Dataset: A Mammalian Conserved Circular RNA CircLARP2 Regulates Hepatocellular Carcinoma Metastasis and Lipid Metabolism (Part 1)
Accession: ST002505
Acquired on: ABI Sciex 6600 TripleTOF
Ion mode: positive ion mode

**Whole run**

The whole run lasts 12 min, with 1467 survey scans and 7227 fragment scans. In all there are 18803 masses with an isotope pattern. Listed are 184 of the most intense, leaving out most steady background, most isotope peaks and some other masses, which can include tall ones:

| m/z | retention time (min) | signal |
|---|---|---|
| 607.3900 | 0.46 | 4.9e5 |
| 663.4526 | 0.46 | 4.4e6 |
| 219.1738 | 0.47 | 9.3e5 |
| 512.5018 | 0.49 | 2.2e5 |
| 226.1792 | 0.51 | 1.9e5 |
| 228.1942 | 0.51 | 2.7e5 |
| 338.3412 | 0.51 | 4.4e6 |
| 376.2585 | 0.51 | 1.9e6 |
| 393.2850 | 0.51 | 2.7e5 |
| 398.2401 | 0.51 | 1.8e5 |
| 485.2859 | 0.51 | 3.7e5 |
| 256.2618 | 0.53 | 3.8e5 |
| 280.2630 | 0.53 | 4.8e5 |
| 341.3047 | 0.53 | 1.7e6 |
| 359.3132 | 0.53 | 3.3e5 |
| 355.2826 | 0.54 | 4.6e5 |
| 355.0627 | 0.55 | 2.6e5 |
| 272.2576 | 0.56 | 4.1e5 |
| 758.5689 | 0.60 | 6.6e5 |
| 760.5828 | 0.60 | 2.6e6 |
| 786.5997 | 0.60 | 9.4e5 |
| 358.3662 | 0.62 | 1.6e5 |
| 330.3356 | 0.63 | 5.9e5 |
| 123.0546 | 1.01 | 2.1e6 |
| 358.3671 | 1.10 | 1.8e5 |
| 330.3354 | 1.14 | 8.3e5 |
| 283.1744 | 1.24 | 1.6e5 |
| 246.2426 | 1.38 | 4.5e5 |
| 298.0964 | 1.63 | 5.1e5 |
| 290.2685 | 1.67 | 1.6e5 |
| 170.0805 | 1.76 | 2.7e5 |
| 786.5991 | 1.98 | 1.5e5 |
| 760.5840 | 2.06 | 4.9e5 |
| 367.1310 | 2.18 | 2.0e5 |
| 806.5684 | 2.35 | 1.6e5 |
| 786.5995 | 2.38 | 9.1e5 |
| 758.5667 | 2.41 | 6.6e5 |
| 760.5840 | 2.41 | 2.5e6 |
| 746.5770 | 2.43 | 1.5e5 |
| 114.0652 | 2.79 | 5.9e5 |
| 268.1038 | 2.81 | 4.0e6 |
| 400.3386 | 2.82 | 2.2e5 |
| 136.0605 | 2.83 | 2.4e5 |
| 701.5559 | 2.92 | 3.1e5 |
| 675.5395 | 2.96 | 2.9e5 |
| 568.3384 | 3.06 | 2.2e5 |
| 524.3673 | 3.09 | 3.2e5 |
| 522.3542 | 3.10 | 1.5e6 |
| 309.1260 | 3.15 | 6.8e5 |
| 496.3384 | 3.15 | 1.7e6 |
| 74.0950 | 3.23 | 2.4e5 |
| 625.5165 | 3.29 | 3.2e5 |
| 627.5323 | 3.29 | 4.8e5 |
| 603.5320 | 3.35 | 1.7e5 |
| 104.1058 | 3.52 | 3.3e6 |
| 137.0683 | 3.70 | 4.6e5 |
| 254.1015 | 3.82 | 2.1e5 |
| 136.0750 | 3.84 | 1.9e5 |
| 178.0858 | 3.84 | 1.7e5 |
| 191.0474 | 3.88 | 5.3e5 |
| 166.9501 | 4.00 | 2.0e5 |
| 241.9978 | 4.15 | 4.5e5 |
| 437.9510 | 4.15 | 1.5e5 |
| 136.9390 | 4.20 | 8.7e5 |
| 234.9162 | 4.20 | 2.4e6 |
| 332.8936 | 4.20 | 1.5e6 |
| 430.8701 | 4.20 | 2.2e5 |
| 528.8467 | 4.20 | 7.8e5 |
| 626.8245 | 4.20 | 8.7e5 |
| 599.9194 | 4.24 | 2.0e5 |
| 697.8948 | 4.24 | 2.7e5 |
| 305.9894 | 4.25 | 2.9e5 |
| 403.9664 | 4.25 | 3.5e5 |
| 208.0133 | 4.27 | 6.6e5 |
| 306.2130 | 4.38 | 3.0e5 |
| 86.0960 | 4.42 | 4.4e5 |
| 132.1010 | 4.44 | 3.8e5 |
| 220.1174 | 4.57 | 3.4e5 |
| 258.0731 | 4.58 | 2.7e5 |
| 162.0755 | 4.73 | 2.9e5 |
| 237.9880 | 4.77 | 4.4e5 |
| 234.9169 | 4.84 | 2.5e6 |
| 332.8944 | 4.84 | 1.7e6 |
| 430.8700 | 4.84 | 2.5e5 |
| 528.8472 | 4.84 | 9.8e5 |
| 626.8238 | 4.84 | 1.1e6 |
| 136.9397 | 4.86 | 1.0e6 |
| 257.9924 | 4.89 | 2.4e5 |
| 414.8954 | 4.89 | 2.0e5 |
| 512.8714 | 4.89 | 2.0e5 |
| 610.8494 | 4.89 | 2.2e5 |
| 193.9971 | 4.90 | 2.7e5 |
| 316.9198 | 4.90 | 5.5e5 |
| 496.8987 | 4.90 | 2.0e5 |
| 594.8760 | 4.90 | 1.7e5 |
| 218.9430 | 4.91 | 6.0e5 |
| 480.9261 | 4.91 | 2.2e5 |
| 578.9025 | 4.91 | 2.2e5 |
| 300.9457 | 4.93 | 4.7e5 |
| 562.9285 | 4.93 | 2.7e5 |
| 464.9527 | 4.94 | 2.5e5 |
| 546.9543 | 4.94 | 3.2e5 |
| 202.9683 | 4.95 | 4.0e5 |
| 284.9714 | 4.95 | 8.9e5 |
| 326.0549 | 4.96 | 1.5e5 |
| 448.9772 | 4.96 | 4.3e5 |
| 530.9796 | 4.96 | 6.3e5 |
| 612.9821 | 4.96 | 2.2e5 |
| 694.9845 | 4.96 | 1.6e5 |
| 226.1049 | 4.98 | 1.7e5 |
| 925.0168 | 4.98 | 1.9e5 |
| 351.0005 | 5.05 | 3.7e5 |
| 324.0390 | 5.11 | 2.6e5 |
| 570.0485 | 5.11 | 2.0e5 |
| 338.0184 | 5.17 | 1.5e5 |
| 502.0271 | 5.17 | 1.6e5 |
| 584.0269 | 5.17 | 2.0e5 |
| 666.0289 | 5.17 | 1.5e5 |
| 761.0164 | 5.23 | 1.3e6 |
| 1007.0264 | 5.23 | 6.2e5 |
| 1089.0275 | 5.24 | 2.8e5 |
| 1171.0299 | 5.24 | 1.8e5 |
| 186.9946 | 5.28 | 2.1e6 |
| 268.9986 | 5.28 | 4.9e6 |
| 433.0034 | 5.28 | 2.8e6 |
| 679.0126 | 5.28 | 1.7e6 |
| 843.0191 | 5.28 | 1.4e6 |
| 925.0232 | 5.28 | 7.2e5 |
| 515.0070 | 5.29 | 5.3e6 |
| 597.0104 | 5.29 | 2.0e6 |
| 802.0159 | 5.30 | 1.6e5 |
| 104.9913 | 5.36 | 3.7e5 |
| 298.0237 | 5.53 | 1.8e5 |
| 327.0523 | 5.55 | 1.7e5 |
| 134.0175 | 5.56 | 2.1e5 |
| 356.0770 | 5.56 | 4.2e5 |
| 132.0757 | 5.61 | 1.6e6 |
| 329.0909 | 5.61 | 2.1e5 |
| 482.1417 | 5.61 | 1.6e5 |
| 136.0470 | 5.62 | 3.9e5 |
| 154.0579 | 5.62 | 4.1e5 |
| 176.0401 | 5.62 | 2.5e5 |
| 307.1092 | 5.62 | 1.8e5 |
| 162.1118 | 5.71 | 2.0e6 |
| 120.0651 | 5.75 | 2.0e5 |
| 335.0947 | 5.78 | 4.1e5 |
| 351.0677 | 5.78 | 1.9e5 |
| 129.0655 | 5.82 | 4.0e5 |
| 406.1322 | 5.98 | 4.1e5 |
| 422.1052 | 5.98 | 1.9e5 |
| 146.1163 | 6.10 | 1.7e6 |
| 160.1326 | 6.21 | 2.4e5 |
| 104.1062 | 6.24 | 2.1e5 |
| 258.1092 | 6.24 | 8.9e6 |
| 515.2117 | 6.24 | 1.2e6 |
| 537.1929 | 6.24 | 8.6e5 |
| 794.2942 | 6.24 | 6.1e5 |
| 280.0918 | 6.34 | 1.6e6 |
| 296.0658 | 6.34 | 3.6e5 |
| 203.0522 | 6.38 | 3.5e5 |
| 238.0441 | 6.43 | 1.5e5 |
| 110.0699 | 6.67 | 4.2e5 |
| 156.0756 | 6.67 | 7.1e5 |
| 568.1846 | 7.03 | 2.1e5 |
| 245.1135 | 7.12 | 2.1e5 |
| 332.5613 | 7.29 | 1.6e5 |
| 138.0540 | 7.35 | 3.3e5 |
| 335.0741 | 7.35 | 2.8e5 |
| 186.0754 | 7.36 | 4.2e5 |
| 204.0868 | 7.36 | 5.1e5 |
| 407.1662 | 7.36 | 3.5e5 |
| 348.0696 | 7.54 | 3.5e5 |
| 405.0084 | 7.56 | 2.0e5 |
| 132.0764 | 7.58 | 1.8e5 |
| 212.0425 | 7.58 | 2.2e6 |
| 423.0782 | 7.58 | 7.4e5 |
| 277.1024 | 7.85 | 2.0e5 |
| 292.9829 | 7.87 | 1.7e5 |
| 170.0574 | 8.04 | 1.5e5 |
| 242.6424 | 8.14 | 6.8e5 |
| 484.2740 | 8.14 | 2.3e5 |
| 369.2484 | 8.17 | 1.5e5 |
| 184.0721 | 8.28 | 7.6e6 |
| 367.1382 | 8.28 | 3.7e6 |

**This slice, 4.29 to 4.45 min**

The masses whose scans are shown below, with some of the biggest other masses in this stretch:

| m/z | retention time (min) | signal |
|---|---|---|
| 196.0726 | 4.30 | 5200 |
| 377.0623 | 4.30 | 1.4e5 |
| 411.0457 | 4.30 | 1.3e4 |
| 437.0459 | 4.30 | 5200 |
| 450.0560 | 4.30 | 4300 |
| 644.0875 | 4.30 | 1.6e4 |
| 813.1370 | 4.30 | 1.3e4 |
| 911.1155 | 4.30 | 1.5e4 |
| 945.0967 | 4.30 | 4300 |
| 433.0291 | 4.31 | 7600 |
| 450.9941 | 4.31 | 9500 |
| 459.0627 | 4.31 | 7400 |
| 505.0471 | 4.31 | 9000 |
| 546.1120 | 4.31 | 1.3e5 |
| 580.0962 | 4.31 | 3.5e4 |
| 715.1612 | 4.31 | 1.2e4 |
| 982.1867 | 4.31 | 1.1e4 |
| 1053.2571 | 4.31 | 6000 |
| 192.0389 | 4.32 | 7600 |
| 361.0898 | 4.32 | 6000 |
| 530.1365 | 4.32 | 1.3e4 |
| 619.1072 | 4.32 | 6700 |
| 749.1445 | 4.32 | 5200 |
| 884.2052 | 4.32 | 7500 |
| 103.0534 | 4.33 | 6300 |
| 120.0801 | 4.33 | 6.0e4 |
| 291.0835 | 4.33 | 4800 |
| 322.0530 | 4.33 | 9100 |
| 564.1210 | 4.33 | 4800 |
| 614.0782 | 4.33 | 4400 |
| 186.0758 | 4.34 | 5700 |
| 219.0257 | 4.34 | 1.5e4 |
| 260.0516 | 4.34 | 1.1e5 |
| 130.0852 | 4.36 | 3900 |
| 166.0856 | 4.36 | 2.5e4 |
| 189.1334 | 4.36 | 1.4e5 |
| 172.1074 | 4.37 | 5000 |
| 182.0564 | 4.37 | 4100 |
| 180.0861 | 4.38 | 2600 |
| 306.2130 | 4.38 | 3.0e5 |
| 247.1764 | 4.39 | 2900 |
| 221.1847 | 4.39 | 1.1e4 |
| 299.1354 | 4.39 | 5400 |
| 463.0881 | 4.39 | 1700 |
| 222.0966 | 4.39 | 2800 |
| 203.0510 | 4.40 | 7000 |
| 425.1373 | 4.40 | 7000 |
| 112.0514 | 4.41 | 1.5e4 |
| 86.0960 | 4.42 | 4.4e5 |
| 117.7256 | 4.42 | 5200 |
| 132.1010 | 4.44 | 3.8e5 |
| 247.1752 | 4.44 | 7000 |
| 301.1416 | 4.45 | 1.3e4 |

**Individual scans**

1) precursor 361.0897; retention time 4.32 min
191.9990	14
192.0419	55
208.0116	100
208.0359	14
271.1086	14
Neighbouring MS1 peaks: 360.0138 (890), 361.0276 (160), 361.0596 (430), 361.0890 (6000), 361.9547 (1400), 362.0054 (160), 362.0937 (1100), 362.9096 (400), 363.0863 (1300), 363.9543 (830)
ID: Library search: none. Ranked ion formulas (unconfirmed): C12H18N4O7P+ 0.16.

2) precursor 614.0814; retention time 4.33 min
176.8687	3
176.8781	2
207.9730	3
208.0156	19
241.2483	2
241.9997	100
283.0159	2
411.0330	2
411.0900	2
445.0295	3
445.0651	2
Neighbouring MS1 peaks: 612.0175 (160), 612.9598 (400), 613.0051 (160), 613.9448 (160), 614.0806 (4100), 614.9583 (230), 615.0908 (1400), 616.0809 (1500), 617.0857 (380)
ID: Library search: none. Ranked ion formulas (unconfirmed): C31H21NO11P+ 0.35.

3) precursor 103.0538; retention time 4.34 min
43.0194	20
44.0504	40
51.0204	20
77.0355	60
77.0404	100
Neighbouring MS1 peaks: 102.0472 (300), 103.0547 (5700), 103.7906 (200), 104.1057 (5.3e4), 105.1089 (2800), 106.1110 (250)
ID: Composition C8H7+; not identified further. This scan alone may not settle the call. Some main peaks are unassigned, so the spectrum may be mixed.

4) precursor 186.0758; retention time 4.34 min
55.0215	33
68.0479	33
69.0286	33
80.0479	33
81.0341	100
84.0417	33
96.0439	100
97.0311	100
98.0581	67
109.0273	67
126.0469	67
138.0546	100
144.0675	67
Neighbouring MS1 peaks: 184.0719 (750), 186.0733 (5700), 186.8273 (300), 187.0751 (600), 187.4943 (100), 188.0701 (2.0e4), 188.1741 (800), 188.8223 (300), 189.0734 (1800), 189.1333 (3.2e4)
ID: C8H12NO4+; most likely C8H11NO4 as [M+H]+. No structure assigned.

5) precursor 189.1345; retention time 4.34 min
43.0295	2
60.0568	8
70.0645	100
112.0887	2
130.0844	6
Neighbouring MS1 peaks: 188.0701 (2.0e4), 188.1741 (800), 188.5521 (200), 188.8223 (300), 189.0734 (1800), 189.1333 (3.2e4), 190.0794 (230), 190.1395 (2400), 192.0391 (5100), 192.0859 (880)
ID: C7H17N4O2+; most likely C7H16N4O2 as [M+H]+. No structure assigned. Confidence 1.00. Likely class: Carboxylic acids and derivatives.
Peak assignments: m/z 70.0645 C4H8N+
Ranked candidates for C7H16N4O2 [M+H]+: Arginine methyl ester, COC(=O)C(N)CCCN=C(N)N 0.13; something else 0.87

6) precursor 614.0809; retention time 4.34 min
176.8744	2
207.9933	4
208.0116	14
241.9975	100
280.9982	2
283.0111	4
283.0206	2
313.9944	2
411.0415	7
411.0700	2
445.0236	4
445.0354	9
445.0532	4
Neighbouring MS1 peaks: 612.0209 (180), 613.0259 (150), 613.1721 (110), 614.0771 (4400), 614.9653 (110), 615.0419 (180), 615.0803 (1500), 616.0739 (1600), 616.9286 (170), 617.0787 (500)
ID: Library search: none. Ranked ion formulas (unconfirmed): C31H21NO11P+ 0.18.

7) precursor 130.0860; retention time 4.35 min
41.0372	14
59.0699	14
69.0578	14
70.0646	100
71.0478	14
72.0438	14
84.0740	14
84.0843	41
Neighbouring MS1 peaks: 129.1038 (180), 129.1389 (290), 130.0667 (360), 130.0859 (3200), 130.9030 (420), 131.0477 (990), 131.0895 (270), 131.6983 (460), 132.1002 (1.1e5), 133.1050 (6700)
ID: C6H12NO2+; most likely C6H11NO2 as [M+H]+. No structure assigned. Confidence 0.83.
Peak assignments: m/z 72.0438 C3H6NO+ (C3H6O lost); m/z 71.0478 C4H7O+ (C2H5NO lost); m/z 70.0646 C4H8N+ (C2H4O2 lost); m/z 41.0372 C3H5+ (C3H7NO2 lost)

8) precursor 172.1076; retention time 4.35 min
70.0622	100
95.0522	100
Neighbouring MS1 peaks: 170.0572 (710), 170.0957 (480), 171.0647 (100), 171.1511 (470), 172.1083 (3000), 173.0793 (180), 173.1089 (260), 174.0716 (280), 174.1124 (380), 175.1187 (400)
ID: Composition C7H14N3O2+; not identified further. Another ion of the same compound would help confirm this. Some main peaks are unassigned, so the spectrum may be mixed.

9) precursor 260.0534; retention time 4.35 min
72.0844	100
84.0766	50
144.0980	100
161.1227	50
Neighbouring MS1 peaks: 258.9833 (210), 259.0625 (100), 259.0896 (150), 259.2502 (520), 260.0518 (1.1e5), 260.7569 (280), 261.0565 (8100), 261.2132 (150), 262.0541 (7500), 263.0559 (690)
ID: Ion formula probably C8H15KNO6+. Another ion of the same compound would help confirm this. Some main peaks are unassigned, so the spectrum may be mixed.

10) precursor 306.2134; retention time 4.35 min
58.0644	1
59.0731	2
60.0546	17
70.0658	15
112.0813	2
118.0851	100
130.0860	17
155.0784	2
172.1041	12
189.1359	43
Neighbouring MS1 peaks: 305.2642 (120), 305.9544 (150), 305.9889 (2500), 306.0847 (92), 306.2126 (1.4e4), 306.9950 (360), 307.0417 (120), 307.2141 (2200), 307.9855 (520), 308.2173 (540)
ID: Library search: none. No confident formula. Small ions: 118.0851 C5H12NO2+, 70.0658 C4H8N+.

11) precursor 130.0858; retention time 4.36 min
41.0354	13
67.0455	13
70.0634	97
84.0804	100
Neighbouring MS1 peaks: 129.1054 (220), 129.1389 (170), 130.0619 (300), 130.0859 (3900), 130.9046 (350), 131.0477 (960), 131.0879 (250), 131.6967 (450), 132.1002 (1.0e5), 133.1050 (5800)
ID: Composition C6H12NO2+; not identified further. Some main peaks are unassigned, so the spectrum may be mixed.

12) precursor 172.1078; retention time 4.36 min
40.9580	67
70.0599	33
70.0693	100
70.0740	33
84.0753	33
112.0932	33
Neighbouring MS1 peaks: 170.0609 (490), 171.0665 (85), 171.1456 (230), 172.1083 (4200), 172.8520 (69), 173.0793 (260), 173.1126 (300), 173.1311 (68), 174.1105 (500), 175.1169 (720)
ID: Composition C7H14N3O2+; not identified further. Another ion of the same compound would help confirm this. Some main peaks are unassigned, so the spectrum may be mixed.

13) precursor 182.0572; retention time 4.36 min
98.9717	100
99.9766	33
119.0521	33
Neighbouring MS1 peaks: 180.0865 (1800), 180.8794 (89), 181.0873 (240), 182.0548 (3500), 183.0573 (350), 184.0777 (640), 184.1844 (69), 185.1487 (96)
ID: Ion formula probably C7H13KNO2+. Another ion of the same compound would help confirm this. Confidence 0.69.

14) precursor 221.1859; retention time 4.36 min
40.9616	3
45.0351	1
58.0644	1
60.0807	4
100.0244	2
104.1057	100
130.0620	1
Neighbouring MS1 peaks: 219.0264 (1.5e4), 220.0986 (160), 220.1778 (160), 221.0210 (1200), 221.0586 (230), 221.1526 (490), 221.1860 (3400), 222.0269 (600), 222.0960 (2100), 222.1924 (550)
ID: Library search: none. Ranked ion formulas (unconfirmed): C10H25N2O3+ 0.54. Small ions: 104.1057 C5H14NO+.

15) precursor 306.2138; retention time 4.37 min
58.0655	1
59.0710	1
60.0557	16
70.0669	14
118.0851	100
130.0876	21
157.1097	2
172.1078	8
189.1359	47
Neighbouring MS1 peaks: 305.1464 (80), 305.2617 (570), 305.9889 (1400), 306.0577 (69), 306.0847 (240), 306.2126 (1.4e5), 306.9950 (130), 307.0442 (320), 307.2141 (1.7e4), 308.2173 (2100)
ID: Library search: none. No confident formula. Small ions: 118.0851 C5H12NO2+.

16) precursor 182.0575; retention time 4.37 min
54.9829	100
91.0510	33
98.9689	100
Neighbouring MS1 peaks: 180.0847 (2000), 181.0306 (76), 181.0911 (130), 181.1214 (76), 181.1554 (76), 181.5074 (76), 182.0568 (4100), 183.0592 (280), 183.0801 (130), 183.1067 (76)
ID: Ion formula probably C7H13KNO2+. Another ion of the same compound would help confirm this. Some main peaks are unassigned, so the spectrum may be mixed.

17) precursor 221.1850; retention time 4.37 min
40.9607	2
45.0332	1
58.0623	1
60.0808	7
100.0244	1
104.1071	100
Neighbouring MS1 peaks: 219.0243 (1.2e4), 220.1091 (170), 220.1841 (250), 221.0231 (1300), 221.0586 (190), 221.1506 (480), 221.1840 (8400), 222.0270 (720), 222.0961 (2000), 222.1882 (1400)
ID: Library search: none. Ranked ion formulas (unconfirmed): C10H25N2O3+ 0.61. Under C10H25N2O3+: assigned ions: 104.1071 C5H14NO+, 60.0808 C3H10N+.

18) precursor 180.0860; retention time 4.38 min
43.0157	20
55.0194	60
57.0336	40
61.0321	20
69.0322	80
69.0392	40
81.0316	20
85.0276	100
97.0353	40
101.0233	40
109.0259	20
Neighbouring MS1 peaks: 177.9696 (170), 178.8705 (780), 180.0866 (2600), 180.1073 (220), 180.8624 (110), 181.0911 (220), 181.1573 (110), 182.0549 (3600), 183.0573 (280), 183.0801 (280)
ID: Composition C6H14NO5+; not identified further. Confidence 0.97.
Peak assignments: m/z 101.0233 C4H5O3+; m/z 85.0276 C4H5O2+; m/z 69.0322 C4H5O+; m/z 57.0336 C3H5O+

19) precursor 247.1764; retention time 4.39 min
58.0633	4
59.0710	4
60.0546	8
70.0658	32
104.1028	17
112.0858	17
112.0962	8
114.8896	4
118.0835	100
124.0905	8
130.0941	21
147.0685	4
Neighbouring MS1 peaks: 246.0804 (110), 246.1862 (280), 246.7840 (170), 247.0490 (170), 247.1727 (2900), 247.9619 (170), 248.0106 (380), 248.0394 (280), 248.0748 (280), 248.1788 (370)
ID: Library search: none. Ranked ion formulas (unconfirmed): C10H23N4O3+ 0.12. Small ions: 70.0658 C4H8N+.

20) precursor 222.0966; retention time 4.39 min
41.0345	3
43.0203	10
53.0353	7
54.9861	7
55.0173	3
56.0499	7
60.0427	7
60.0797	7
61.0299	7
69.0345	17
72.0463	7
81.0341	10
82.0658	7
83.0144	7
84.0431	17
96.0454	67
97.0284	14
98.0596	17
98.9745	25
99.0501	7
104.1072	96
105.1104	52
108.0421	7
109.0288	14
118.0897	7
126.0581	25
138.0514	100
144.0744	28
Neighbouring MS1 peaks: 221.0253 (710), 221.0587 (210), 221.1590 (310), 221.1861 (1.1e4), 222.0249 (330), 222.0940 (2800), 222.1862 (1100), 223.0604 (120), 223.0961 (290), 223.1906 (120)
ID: Tentatively N-acetylglucosamine, CC(=O)NC1C(O)OC(CO)C(O)C1O or a related isomer (C8H15NO6, [M+H]+). Confidence 0.51. Likely class: Organooxygen compounds.
Peak assignments: m/z 109.0288 C6H5O2+; m/z 104.1072 C5H14NO+; m/z 98.0596 C5H8NO+; m/z 97.0284 C5H5O2+; m/z 96.0454 C5H6NO+; m/z 84.0431 C4H6NO+; m/z 82.0658 C5H8N+; m/z 81.0341 C5H5O+; m/z 69.0345 C4H5O+; m/z 60.0797 C3H10N+; m/z 56.0499 C3H6N+
Ranked candidates for C8H15NO6 [M+H]+: N-acetylglucosamine, CC(=O)NC1C(O)OC(CO)C(O)C1O 0.18; something else 0.82

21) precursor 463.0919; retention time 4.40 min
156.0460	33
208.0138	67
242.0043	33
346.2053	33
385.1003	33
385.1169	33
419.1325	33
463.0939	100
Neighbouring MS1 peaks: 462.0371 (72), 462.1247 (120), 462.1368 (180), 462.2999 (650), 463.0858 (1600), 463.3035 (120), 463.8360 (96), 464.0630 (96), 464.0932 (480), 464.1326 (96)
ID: Tentatively Furbucillin, CC(C)CC(OC(=O)c1ccco1)C(=O)NC1C(=O)N2C1SC(C)(C)C2C(=O)O or a related isomer (C19H24N2O7S, [M+K]+). Another ion of the same compound would help confirm this. Confidence 0.67.
Peak assignments: m/z 463.0939 precursor; m/z 385.1169 C18H22KN2O5+ (CH2O2S lost); m/z 385.1003 C18H22KN2O3S+ (CH2O4 lost)

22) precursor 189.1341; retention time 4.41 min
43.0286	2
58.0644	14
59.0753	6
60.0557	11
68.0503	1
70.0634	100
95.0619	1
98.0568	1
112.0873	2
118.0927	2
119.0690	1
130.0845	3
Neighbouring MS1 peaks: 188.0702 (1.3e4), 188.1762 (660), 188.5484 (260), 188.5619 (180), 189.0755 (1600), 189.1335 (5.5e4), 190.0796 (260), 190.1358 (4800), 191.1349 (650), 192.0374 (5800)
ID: Ion formula probably C7H17N4O2+. The call may need more than this one scan. Some main peaks are unassigned, so the spectrum may be mixed.

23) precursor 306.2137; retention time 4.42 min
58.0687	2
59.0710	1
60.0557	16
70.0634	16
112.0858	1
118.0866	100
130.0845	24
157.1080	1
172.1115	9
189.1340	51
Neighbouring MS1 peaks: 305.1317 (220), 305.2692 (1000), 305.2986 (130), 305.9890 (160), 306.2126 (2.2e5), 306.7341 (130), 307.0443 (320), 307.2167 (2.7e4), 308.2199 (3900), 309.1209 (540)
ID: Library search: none. No confident formula. Small ions: 118.0866 C5H12NO2+.

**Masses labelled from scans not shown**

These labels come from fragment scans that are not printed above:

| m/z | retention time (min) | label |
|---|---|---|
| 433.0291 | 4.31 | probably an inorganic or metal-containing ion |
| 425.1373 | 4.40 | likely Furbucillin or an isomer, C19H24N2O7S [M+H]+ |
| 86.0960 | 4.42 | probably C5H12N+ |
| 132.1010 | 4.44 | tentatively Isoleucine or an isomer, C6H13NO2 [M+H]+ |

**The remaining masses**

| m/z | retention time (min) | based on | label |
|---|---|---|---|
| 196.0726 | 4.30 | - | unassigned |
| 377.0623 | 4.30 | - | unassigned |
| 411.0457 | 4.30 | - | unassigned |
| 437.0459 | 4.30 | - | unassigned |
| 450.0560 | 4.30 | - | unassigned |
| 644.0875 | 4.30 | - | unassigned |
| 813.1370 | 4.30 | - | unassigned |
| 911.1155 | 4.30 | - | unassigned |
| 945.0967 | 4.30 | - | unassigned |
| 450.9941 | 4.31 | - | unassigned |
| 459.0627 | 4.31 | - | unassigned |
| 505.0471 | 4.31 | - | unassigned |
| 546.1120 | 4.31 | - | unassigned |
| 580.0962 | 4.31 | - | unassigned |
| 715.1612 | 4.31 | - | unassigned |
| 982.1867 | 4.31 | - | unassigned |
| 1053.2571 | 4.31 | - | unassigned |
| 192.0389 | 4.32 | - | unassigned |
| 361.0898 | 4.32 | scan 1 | unassigned |
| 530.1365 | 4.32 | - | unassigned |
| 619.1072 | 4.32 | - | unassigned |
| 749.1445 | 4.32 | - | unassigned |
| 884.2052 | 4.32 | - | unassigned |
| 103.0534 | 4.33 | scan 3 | probably C8H7+ (the spectrum may be mixed) |
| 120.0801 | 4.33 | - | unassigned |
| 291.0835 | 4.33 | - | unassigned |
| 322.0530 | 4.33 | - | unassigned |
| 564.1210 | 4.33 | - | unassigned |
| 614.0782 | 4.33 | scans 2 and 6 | unassigned |
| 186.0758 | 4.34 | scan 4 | probably C8H11NO4 [M+H]+ |
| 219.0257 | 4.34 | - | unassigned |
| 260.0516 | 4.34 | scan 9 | tentatively C8H15KNO6+ (the spectrum may be mixed) |
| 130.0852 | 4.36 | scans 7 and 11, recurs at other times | probably C6H11NO2 [M+H]+ (perhaps background, or a peak's tail) |
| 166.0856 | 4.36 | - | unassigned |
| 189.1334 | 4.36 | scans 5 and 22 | probably C7H16N4O2 [M+H]+ |
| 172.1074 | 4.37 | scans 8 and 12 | probably C7H14N3O2+ (the spectrum may be mixed) |
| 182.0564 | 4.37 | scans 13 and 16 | tentatively C7H13KNO2+ |
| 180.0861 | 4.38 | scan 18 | C6H14NO5+ |
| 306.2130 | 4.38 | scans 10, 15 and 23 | unassigned |
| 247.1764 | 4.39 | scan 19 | unassigned |
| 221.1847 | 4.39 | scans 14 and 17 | unassigned |
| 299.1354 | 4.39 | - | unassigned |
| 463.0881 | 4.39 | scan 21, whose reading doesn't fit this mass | unassigned |
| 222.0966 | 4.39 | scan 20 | tentatively N-acetylglucosamine or an isomer, C8H15NO6 [M+H]+ |
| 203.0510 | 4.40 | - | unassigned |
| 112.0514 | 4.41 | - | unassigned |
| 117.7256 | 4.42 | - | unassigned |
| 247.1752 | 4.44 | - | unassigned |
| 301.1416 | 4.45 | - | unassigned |